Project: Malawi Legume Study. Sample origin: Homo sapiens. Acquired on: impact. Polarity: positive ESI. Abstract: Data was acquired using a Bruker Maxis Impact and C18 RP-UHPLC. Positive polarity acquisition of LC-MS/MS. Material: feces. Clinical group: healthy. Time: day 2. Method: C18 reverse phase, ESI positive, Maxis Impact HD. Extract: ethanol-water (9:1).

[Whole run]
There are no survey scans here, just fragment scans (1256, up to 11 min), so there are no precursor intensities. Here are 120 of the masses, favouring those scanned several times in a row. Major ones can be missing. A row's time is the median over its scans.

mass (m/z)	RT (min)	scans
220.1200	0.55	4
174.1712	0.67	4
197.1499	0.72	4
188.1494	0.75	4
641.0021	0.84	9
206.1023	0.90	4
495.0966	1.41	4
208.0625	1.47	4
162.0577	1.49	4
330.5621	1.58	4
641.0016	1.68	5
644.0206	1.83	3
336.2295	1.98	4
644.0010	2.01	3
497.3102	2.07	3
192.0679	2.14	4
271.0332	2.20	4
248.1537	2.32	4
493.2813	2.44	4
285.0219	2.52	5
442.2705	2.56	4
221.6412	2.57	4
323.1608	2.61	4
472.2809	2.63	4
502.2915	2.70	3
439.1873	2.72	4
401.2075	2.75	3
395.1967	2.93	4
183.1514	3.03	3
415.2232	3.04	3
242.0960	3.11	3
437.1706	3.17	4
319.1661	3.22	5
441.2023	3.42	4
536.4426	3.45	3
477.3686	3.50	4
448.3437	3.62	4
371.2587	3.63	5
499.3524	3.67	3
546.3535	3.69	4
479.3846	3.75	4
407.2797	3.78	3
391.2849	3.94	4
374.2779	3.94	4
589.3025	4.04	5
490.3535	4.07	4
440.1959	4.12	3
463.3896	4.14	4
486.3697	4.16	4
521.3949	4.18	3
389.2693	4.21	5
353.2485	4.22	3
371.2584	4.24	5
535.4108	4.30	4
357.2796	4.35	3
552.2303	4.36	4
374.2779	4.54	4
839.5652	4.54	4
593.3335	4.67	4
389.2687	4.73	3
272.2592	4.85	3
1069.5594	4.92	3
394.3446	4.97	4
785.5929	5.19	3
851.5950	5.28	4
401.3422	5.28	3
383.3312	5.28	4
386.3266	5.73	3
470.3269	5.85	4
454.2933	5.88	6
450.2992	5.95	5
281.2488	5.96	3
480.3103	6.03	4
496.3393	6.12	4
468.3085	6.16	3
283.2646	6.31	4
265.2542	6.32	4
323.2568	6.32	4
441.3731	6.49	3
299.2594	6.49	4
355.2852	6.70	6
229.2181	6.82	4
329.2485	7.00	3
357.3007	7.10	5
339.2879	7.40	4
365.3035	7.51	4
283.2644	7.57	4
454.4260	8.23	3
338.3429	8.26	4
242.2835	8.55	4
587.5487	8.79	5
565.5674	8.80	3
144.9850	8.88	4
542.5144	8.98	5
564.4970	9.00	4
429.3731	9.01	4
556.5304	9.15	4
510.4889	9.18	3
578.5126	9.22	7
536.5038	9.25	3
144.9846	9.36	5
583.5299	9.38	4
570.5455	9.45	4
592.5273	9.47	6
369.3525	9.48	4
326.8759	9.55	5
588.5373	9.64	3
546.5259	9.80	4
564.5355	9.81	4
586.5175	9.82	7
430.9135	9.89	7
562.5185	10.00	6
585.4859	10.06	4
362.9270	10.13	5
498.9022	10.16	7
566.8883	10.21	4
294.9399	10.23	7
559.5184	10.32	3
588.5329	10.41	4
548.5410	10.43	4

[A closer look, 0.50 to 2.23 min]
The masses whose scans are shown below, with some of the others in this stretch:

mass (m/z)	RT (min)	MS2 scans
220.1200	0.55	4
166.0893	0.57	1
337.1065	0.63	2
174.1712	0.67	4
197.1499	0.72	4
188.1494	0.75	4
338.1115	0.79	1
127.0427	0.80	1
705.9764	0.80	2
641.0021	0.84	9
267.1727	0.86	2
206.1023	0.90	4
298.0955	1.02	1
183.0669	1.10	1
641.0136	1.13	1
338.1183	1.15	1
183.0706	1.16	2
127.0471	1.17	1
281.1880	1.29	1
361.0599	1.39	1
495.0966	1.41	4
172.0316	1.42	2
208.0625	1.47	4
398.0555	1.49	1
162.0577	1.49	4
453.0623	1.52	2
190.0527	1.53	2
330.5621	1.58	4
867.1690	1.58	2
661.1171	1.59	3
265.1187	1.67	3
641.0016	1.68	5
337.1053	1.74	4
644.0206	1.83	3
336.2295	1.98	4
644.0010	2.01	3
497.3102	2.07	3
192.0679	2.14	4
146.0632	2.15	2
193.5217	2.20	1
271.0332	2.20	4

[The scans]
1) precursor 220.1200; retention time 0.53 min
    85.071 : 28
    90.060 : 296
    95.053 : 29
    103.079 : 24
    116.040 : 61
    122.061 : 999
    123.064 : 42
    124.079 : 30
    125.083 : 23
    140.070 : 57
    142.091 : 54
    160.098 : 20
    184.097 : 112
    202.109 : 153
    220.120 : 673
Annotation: [M+H]+ of C9H17NO5; best candidate, uncertain: pantothenic acid, CC(C)(CO)C(O)C(=O)NCCC(=O)O. This scan alone may not settle the call.
Assigned peaks: 220.120: precursor; 184.097: C9H14NO3+ loss of 2 H2O; 140.070: C7H10NO2+; 122.061: C7H8NO+
Ranked candidates for C9H17NO5 [M+H]+: pantothenic acid, CC(C)(CO)C(O)C(=O)NCCC(=O)O: 0.64; something else: 0.36

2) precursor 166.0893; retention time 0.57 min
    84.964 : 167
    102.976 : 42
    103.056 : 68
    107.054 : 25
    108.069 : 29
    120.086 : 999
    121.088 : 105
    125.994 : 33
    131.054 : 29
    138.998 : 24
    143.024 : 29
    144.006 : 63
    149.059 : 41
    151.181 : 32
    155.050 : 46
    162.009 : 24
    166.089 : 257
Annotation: Ion formula probably C6H16NO2S+. This scan alone may not settle the call.
Assigned peaks: 166.089: precursor; 120.086: C5H14NS+ loss of CH2O2

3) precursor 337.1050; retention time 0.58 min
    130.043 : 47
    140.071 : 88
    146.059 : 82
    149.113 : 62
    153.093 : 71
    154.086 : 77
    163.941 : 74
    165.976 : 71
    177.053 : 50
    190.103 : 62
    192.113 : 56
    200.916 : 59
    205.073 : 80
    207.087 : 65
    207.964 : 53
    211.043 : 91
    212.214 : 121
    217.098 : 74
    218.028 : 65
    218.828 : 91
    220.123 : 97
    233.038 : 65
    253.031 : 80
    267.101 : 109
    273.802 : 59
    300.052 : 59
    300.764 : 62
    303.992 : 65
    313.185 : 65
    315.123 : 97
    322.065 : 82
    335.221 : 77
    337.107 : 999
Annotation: Composition C18H18NaO5+; not identified further. Another ion of the same compound would help confirm this.

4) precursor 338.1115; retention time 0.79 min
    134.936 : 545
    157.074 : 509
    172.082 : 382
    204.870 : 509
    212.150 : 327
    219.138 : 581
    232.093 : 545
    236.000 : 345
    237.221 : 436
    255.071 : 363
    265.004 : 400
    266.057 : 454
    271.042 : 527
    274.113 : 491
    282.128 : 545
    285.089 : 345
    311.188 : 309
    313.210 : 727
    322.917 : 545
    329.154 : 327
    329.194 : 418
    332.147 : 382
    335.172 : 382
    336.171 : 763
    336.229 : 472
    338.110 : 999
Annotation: Ion formula probably C16H17N3NaO4+. Another ion of the same compound would help confirm this.

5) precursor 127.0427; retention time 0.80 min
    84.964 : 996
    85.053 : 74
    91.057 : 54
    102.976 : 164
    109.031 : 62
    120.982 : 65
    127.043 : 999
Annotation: Likely inorganic or metal-containing ion.

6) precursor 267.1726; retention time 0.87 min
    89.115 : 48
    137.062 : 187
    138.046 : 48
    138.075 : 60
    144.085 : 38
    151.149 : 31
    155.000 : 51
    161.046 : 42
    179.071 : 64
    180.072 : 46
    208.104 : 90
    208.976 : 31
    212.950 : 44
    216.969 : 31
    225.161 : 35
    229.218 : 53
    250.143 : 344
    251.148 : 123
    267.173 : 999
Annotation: Losses from the precursor: C2H2O to 225.161. Fragments with one fitting formula: 151.149 C11H19+.

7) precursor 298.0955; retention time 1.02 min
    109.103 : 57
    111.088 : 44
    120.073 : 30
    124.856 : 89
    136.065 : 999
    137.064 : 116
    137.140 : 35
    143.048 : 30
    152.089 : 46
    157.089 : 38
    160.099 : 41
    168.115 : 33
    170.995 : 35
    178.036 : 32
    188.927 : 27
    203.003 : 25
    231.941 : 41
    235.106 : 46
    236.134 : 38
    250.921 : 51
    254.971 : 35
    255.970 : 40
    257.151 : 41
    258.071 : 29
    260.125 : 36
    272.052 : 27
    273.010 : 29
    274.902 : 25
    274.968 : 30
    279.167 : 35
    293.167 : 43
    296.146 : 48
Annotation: [M+H]+ of C11H15N5O3S; best candidate, uncertain: 5'-methylthioadenosine, CSCC1OC(n2cnc3c(N)ncnc32)C(O)C1O. This scan alone may not settle the call.
Assigned peaks: 137.064: C5H13O2S+ loss of C6H3N5O
Ranked candidates for C11H15N5O3S [M+H]+: 5'-methylthioadenosine, CSCC1OC(n2cnc3c(N)ncnc32)C(O)C1O: 0.67; something else: 0.33

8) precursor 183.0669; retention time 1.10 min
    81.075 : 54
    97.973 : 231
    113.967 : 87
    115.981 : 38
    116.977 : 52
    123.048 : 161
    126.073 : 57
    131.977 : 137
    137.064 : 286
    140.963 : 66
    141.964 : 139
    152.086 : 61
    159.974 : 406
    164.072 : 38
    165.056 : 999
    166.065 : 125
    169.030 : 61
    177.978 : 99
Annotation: Ion formula probably C9H11O4+. This scan alone may not settle the call.

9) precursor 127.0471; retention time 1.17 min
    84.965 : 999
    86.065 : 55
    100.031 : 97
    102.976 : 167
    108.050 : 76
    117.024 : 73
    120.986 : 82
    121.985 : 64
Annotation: Likely inorganic or metal-containing ion.

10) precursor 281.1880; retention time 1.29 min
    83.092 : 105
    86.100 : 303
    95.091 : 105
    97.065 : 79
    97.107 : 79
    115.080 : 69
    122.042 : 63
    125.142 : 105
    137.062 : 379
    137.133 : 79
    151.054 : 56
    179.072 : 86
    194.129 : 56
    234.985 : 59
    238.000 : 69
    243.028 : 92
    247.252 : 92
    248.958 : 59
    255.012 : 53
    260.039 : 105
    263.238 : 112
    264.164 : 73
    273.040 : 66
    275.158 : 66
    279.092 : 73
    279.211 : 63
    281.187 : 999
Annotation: Composition C15H25N2O3+; not identified further. This scan alone may not settle the call. Some main peaks are unassigned, so the spectrum may be mixed.

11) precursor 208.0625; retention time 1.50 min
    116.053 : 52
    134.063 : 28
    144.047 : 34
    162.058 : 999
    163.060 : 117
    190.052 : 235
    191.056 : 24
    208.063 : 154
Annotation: Ion formula probably C10H10NO4+. This scan alone may not settle the call.

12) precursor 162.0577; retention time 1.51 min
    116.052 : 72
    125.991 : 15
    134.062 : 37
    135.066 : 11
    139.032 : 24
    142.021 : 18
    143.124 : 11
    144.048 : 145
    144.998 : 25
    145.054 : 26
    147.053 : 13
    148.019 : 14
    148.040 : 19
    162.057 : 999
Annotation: Losses from the precursor: H2O to 144.048, CO to 134.062, CH2O2 to 116.052. Ranked ion formulas (unconfirmed): C6H12NO2S+, score 0.63. Top candidate: [M+H]+ of C6H11NO2S. Assuming C6H12NO2S+: fragments: 144.048 C6H10NOS+, 116.052 C5H10NS+.

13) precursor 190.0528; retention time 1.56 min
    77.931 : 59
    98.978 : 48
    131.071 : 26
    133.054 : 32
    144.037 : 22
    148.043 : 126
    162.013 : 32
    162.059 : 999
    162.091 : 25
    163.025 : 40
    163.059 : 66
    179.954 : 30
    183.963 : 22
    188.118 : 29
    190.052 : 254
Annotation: C7H12NO3S+; most likely C7H11NO3S as [M+H]+. No structure assigned. This scan alone may not settle the call.
Assigned peaks: 190.052: precursor; 162.059: C6H12NO2S+ loss of CO; 148.043: C5H10NO2S+ loss of C2H2O
Ranked candidates for C7H11NO3S [M+H]+: CC(NC1CCSC1=O)C(=O)O: 0.09; CC1(C)SCC(C(=O)O)N1C=O: 0.08; 3-[formyl(methyl)amino]thiolane-3-carboxylic acid, CN(C=O)C1(C(=O)O)CCSC1: 0.04; 3-formyl-5,5-dimethyl-1,3-thiazolidine-4-carboxylic acid, CC1(C)SCN(C=O)C1C(=O)O: 0.03; 6,6-dimethyl-5-oxothiomorpholine-3-carboxylic acid, CC1(C)SCC(C(=O)O)NC1=O: 0.03; something else: 0.73

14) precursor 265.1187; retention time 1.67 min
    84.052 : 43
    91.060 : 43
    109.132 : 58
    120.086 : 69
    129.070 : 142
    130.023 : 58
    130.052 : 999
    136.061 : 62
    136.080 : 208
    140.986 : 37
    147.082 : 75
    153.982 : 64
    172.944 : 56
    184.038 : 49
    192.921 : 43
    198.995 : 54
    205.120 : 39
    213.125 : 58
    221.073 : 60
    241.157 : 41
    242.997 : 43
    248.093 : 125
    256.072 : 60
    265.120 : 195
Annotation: [M+H]+ of C13H16N2O4; a weak lead is Phenylacetylglutamine, NC(=O)CCC(NC(=O)Cc1ccccc1)C(=O)O or something close to it.
Assigned peaks: 265.120: precursor; 248.093: C13H14NO4+ loss of NH3; 147.082: C10H11O+ loss of C3H6N2O3; 136.061: C4H10NO4+ loss of C9H7N; 129.070: C10H9+ loss of C3H8N2O4
Ranked candidates for C13H16N2O4 [M+H]+: Phenylacetylglutamine, NC(=O)CCC(NC(=O)Cc1ccccc1)C(=O)O: 0.33; something else: 0.67

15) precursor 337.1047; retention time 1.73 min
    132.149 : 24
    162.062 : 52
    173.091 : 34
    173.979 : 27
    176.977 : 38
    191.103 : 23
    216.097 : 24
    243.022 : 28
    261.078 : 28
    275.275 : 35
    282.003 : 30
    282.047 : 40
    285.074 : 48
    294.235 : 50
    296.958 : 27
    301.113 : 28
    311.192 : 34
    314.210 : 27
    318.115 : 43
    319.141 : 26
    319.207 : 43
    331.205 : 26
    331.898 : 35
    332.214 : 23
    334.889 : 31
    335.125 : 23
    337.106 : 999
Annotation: Ion formula probably C18H18NaO5+. Another ion of the same compound would help confirm this.

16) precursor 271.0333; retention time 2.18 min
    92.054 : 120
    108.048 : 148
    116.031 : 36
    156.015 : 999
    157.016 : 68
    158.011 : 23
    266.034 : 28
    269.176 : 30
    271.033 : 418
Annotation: Level 2: sulfamethizole | C9H10N4O2S2 | [M+H]+ | Cc1nnc(NS(=O)(=O)c2ccc(N)cc2)s1 Isomers are not excluded.

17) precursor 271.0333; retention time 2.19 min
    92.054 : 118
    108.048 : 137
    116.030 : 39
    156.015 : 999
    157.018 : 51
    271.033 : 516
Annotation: Level 2: sulfamethizole | C9H10N4O2S2 | [M+H]+ | Cc1nnc(NS(=O)(=O)c2ccc(N)cc2)s1 Regioisomers cannot be ruled out by MS2.

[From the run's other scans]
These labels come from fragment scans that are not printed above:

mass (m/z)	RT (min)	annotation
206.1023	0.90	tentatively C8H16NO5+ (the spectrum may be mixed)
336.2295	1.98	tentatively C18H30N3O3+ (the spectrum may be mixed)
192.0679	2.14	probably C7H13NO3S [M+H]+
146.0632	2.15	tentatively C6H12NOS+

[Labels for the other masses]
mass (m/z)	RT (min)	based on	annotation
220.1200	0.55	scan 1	tentatively pantothenic acid, C9H17NO5 [M+H]+
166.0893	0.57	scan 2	tentatively C6H16NO2S+
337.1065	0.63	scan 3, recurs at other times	probably C18H18NaO5+ (perhaps background, or a peak's tail)
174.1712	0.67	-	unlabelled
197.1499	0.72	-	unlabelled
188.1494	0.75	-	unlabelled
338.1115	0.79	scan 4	tentatively C16H17N3NaO4+
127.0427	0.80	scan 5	probably an inorganic or metal-containing ion
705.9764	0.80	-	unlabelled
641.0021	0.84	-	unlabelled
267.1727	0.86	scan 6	unlabelled
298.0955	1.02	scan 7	tentatively 5'-methylthioadenosine, C11H15N5O3S [M+H]+
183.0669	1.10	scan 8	tentatively C9H11O4+
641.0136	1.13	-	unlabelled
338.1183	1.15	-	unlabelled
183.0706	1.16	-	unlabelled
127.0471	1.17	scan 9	probably an inorganic or metal-containing ion
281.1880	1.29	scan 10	probably C15H25N2O3+ (the spectrum may be mixed)
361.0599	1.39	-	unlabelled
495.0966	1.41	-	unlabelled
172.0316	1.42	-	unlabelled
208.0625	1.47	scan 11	tentatively C10H10NO4+
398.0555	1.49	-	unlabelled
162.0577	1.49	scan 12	unlabelled
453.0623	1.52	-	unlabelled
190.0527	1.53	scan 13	probably C7H11NO3S [M+H]+
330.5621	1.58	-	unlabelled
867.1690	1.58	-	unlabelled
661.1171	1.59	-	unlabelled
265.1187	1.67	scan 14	tentatively Phenylacetylglutamine or an isomer, C13H16N2O4 [M+H]+
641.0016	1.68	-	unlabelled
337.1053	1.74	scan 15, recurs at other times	tentatively C18H18NaO5+ (perhaps background, or a peak's tail)
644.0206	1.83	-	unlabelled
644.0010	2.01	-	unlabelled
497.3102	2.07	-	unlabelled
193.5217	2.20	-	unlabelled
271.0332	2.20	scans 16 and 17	putatively sulfamethizole, C9H10N4O2S2 [M+H]+, often an added standard